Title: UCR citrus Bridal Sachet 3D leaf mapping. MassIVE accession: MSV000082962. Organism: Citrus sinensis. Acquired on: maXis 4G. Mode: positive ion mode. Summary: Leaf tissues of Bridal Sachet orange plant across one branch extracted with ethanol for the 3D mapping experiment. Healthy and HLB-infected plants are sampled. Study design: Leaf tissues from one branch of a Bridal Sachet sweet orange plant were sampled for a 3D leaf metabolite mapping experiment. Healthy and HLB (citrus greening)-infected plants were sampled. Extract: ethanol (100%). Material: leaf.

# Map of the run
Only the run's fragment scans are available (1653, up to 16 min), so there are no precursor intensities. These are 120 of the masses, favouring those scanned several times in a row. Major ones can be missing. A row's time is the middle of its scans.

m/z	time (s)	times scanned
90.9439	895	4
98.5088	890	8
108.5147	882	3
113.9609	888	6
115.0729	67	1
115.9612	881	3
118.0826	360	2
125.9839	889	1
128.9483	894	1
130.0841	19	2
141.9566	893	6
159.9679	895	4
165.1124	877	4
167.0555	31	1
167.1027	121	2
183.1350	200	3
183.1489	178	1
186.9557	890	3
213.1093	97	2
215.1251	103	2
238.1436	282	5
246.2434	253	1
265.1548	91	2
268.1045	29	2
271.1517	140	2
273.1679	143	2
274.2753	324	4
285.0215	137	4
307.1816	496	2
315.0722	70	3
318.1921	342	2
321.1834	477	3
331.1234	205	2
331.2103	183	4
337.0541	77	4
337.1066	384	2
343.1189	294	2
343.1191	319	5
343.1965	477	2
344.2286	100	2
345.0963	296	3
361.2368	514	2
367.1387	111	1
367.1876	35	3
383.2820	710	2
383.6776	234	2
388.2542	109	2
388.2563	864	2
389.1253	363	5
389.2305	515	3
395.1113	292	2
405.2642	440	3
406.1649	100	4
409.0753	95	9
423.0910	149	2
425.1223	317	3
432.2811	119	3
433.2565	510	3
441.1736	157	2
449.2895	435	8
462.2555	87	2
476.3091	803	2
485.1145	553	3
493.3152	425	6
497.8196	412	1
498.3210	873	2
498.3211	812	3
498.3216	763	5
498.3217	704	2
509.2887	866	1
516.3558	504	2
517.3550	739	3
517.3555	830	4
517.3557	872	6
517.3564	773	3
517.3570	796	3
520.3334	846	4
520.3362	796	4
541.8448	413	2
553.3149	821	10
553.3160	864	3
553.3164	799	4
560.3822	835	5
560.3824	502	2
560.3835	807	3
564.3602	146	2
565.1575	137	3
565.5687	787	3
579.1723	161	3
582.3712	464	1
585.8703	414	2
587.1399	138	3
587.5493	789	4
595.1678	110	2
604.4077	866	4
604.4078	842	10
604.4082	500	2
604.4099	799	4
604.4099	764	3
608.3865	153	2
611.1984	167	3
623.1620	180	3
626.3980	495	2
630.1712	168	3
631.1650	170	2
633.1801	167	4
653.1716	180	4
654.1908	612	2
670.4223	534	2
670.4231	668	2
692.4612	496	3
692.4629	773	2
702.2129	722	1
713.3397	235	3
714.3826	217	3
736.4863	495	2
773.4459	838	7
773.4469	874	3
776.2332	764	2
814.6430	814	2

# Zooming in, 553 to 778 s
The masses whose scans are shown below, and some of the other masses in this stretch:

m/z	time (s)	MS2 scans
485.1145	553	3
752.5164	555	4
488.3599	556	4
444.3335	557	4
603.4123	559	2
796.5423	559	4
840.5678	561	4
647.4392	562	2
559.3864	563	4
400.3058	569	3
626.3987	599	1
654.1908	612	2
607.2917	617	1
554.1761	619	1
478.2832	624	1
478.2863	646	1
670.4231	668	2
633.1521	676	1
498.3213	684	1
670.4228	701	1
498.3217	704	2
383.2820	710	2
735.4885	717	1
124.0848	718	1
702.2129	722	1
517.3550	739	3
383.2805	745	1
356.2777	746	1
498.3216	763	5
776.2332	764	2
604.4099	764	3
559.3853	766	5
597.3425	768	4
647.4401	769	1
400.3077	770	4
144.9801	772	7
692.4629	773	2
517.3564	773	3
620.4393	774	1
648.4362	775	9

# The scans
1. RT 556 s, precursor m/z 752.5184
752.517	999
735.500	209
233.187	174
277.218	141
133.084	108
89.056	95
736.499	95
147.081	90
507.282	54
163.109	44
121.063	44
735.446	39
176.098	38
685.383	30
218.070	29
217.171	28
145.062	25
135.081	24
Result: Ion formula probably C38H74NO13+. A better scan would help confirm this.

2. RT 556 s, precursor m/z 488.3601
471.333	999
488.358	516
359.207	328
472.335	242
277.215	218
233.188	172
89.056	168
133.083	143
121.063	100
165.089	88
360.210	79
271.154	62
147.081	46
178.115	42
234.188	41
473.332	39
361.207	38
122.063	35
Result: Likely CC(C)(C)CC(C)(C)c1ccc(OCCOCCOCCOCCOCCOCCO)cc1 (C26H46O7, [M+NH4]+). Likely class: Benzene and substituted derivatives.
Assigned peaks:
  m/z 488.358 C26H50NO7+ (precursor)
  m/z 471.333 C26H47O7+ (loss of NH3)
  m/z 359.207 C18H31O7+ (*c1ccc(OCCOCCOCCOCCOCCOCCO)cc1)
  m/z 271.154 C14H23O5+
  m/z 147.081 C10H11O+
Structure candidates for C26H46O7 [M+NH4]+, most likely first:
  CC(C)(C)CC(C)(C)c1ccc(OCCOCCOCCOCCOCCOCCO)cc1, p=0.74
  something else, p=0.26

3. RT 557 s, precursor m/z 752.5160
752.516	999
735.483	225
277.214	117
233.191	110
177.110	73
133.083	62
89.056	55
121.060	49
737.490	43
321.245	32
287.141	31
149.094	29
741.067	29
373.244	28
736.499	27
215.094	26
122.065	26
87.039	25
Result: Ion formula probably C38H74NO13+.
Assigned peaks:
  m/z 752.516 C38H74NO13+ (precursor)
  m/z 735.483 C38H71O13+ (loss of NH3)
  m/z 287.141 C21H19O+
  m/z 277.214 C18H29O2+
Structure candidates for C38H70O13 [M+NH4]+, most likely first:
  CC(C)(C)CC(C)(C)c1ccc(OCCOCCOCCOCCOCCOCCOCCOCCOCCOCCOCCOCCO)cc1, p=0.10
  CCCCCCCCc1ccc(OCCOCCOCCOCCOCCOCCOCCOCCOCCOCCOCCOCCO)cc1, p=0.07
  something else, p=0.83

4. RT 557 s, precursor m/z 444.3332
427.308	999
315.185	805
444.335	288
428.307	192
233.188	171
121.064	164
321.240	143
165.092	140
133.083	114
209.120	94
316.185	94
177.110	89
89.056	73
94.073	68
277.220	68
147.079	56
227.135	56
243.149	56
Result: Ion formula C24H46NO6+; adduct and structure open. A better scan would help confirm this.
Assigned peaks:
  m/z 444.335 C24H46NO6+ (precursor)
  m/z 427.308 C24H43O6+ (loss of NH3)
  m/z 147.079 C10H11O+
  m/z 121.064 C8H9O+

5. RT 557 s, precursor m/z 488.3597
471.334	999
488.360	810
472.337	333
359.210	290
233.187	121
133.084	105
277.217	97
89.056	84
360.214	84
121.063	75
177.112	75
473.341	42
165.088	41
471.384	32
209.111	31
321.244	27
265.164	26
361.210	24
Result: Likely CC(C)(C)CC(C)(C)c1ccc(OCCOCCOCCOCCOCCOCCO)cc1 (C26H46O7, [M+NH4]+). Likely class: Benzene and substituted derivatives.
Assigned peaks:
  m/z 488.360 C26H50NO7+ (precursor)
  m/z 471.334 C26H47O7+ (loss of NH3)
  m/z 121.063 C8H9O+
Structure candidates for C26H46O7 [M+NH4]+, most likely first:
  CC(C)(C)CC(C)(C)c1ccc(OCCOCCOCCOCCOCCOCCO)cc1, p=0.74
  something else, p=0.26

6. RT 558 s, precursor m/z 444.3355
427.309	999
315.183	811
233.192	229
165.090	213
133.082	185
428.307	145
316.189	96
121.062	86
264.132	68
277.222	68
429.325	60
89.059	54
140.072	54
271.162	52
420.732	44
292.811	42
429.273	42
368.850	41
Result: Ion formula C24H46NO6+; adduct and structure open. A better scan would help confirm this.

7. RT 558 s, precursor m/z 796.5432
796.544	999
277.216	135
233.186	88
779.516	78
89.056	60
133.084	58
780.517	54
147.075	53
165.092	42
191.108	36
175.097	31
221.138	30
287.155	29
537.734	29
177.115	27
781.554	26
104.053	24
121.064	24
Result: Ion formula probably C40H78NO14+. A better scan would help confirm this.
Assigned peaks:
  m/z 796.544 C40H78NO14+ (precursor)
  m/z 779.516 C40H75O14+ (loss of NH3)
  m/z 277.216 C18H29O2+
  m/z 221.138 C10H21O5+
  m/z 191.108 C12H15O2+
  m/z 175.097 C8H15O4+
  m/z 121.064 C8H9O+
Structure candidates for C40H74O14 [M+NH4]+, most likely first:
  CCCCCCCCc1ccc(OCCOCCOCCOCCOCCOCCOCCOCCOCCOCCOCCOCCOCCO)cc1, p=0.10
  Triton X-100.13, CC(C)(C)CC(C)(C)c1ccc(OCCOCCOCCOCCOCCOCCOCCOCCOCCOCCOCCOCCOCCO)cc1, p=0.09
  something else, p=0.81

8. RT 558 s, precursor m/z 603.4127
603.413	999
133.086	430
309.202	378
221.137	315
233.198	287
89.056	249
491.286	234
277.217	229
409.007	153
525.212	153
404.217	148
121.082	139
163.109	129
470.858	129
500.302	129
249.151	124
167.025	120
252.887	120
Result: Ion formula probably C32H59O10+. A better scan would help confirm this. Some main peaks are unassigned, so the spectrum may be mixed.

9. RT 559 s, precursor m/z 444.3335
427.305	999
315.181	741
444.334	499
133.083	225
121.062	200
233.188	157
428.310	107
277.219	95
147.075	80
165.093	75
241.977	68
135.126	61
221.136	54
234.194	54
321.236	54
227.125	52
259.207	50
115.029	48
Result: Likely CC(C)(C)CC(C)(C)c1ccc(OCCOCCOCCOCCOCCO)cc1 (C24H42O6, [M+NH4]+). Likely class: Benzene and substituted derivatives. A better scan would help confirm this.
Assigned peaks:
  m/z 444.334 C24H46NO6+ (precursor)
  m/z 427.305 C24H43O6+ (loss of NH3)
  m/z 315.181 C16H27O6+ (*c1ccc(OCCOCCOCCOCCOCCO)cc1)
Structure candidates for C24H42O6 [M+NH4]+, most likely first:
  CC(C)(C)CC(C)(C)c1ccc(OCCOCCOCCOCCOCCO)cc1, p=0.72
  something else, p=0.28

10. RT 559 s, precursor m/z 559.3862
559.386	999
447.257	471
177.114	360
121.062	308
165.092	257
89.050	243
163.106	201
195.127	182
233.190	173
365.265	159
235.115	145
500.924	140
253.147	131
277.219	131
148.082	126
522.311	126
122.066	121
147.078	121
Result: Ion formula probably C30H55O9+. A better scan would help confirm this. Some main peaks are unassigned, so the spectrum may be mixed.

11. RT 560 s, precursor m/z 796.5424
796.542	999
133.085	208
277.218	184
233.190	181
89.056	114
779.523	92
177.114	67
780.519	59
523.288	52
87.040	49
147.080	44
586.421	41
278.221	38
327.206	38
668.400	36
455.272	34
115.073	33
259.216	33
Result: Ion formula probably C40H78NO14+. A better scan would help confirm this.

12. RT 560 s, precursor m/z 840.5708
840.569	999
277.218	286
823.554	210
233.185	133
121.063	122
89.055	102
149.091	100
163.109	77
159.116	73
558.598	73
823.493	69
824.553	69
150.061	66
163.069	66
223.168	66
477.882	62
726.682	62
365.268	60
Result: Ion formula probably C42H82NO15+. A better scan would help confirm this.

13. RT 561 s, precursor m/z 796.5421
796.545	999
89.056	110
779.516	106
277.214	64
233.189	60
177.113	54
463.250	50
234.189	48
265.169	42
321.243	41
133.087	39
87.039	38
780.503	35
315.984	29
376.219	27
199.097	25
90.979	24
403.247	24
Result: Ion formula probably C40H78NO14+. A better scan would help confirm this.
Assigned peaks:
  m/z 796.545 C40H78NO14+ (precursor)
  m/z 780.503 C39H74NO14+ (loss of CH4)
  m/z 779.516 C40H75O14+ (loss of NH3)
  m/z 463.250 C22H39O10+
  m/z 403.247 C24H35O5+
  m/z 321.243 C20H33O3+
  m/z 277.214 C18H29O2+
  m/z 199.097 C10H15O4+
Structure candidates for C40H74O14 [M+NH4]+, most likely first:
  CCCCCCCCc1ccc(OCCOCCOCCOCCOCCOCCOCCOCCOCCOCCOCCOCCOCCO)cc1, p=0.10
  Triton X-100.13, CC(C)(C)CC(C)(C)c1ccc(OCCOCCOCCOCCOCCOCCOCCOCCOCCOCCOCCOCCOCCO)cc1, p=0.09
  something else, p=0.81

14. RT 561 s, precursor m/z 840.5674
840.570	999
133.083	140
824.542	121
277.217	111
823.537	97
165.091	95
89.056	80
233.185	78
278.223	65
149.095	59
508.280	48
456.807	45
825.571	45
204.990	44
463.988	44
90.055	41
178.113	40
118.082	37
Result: Ion formula probably C42H82NO15+. A better scan would help confirm this.

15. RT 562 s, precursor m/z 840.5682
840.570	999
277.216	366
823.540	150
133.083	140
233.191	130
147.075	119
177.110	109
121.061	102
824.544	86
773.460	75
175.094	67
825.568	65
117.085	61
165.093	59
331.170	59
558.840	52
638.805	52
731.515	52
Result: Ion formula probably C42H82NO15+. A better scan would help confirm this.

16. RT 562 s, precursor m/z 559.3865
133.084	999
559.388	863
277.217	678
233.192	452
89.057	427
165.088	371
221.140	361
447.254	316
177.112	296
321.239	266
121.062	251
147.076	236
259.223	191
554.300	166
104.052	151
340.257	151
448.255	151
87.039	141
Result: Ion formula probably C30H55O9+. A better scan would help confirm this. Some main peaks are unassigned, so the spectrum may be mixed.

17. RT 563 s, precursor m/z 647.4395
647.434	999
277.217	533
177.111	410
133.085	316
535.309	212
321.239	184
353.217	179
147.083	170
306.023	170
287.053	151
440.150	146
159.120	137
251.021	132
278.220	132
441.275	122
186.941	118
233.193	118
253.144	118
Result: Ion formula probably C34H63O11+. A better scan would help confirm this.

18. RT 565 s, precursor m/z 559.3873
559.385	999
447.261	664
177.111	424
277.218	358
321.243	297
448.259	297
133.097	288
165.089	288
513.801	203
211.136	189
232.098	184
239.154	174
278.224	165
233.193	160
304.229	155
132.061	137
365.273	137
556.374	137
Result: Ion formula probably C30H55O9+. A better scan would help confirm this.

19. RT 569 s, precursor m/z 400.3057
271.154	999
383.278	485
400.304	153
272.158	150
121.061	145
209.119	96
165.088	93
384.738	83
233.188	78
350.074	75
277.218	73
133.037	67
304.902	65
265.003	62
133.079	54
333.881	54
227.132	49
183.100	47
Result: Ion formula C22H42NO5+; adduct and structure open. A better scan would help confirm this.
Assigned peaks:
  m/z 400.304 C22H42NO5+ (precursor)
  m/z 383.278 C22H39O5+ (loss of NH3)
  m/z 271.154 C14H23O5+ (loss of C8H19N)
  m/z 183.100 C10H15O3+

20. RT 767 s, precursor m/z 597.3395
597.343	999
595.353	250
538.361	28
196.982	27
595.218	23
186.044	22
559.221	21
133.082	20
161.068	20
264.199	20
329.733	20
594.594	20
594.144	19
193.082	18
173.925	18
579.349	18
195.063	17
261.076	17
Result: Ion formula C30H54KO9+; adduct and structure open. This ion alone may not settle the call.

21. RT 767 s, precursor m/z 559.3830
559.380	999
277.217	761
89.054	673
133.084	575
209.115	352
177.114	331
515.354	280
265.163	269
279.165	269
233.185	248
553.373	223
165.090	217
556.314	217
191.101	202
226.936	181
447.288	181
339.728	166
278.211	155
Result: Ion formula probably C30H55O9+. A better scan would help confirm this.

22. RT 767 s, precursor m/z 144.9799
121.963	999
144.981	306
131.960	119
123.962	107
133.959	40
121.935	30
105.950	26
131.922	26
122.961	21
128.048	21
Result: Reads as inorganic or metal-containing ion.

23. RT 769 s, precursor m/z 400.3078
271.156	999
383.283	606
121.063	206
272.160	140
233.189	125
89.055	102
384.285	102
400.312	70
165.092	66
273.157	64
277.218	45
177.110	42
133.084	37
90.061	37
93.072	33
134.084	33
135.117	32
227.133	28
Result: Ion formula C22H42NO5+; adduct and structure open. A better scan would help confirm this.

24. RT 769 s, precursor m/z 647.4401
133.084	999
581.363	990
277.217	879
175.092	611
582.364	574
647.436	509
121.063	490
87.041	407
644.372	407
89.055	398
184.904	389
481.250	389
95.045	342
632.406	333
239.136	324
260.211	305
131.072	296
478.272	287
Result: Ion formula probably C34H63O11+. A better scan would help confirm this. Some main peaks are unassigned, so the spectrum may be mixed.

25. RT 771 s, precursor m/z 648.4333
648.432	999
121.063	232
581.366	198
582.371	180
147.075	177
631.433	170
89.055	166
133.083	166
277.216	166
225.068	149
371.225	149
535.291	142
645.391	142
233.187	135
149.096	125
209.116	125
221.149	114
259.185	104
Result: Ion formula probably C34H63O11+. What was isolated is the M+1 isotope of that ion.

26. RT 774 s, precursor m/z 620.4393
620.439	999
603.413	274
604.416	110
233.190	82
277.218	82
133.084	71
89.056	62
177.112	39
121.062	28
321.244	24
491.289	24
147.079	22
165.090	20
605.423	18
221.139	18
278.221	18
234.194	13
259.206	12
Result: [M+NH4]+ of C32H58O10; best candidate, uncertain: Igepal CA, CC(C)(C)CC(C)(C)c1ccc(OCCOCCOCCOCCOCCOCCOCCOCCOCCO)cc1.
Assigned peaks:
  m/z 620.439 C32H62NO10+ (precursor)
  m/z 603.413 C32H59O10+ (loss of NH3)
  m/z 277.218 C18H29O2+
  m/z 259.206 C18H27O+
  m/z 221.139 C10H21O5+
  m/z 147.079 C10H11O+
Structure candidates for C32H58O10 [M+NH4]+, most likely first:
  Igepal CA, CC(C)(C)CC(C)(C)c1ccc(OCCOCCOCCOCCOCCOCCOCCOCCOCCO)cc1, p=0.60
  CCCCCCCCc1ccc(OCCOCCOCCOCCOCCOCCOCCOCCOCCO)cc1, p=0.13
  something else, p=0.27

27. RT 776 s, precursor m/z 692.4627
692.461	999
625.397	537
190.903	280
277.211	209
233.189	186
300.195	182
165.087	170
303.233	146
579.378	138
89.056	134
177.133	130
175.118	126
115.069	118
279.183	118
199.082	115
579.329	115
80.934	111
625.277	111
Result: Ion formula probably C35H66NO12+. The call may need more than this one scan.

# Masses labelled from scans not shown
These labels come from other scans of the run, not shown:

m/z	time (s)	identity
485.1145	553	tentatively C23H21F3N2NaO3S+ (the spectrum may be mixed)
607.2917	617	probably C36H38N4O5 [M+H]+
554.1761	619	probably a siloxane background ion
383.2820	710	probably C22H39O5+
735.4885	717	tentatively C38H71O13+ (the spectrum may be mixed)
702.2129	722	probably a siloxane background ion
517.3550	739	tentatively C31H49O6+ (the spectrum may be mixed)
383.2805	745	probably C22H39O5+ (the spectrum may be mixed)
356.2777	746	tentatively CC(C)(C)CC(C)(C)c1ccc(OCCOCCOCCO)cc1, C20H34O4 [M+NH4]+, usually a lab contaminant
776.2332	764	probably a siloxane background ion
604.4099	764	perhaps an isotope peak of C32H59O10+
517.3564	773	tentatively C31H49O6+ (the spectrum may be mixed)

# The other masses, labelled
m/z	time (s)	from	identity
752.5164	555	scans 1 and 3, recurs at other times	tentatively C38H74NO13+ (perhaps background, or a peak's tail)
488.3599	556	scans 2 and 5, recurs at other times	likely CC(C)(C)CC(C)(C)c1ccc(OCCOCCOCCOCCOCCOCCO)cc1, C26H46O7 [M+NH4]+, usually a lab contaminant (perhaps background, or a peak's tail)
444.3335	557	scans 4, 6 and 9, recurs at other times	likely CC(C)(C)CC(C)(C)c1ccc(OCCOCCOCCOCCOCCO)cc1, C24H42O6 [M+NH4]+, usually a lab contaminant (perhaps background, or a peak's tail)
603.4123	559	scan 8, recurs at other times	tentatively C32H59O10+ (the spectrum may be mixed) (perhaps background, or a peak's tail)
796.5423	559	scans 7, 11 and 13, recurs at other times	tentatively C40H78NO14+ (perhaps background, or a peak's tail)
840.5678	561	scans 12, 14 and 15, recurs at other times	tentatively C42H82NO15+ (perhaps background, or a peak's tail)
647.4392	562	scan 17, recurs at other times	tentatively C34H63O11+ (perhaps background, or a peak's tail)
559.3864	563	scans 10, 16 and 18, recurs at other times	tentatively C30H55O9+ (the spectrum may be mixed) (perhaps background, or a peak's tail)
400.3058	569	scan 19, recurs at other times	probably C22H42NO5+ (perhaps background, or a peak's tail)
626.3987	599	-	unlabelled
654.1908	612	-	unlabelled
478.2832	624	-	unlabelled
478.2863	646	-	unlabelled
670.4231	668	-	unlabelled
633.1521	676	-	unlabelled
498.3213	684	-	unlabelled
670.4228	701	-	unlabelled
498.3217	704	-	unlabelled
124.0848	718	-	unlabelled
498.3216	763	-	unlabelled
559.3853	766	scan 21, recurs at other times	tentatively C30H55O9+ (perhaps background, or a peak's tail)
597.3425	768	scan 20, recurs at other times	probably C30H54KO9+ (perhaps background, or a peak's tail)
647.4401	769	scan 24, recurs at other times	tentatively C34H63O11+ (the spectrum may be mixed) (perhaps background, or a peak's tail)
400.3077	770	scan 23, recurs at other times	probably C22H42NO5+ (perhaps background, or a peak's tail)
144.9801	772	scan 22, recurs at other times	probably an inorganic or metal-containing ion (perhaps background, or a peak's tail)
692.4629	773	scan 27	tentatively C35H66NO12+
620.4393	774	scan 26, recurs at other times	tentatively Igepal CA, C32H58O10 [M+NH4]+, usually a lab contaminant (perhaps background, or a peak's tail)
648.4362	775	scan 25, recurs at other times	perhaps an isotope peak of C34H63O11+ (perhaps background, or a peak's tail)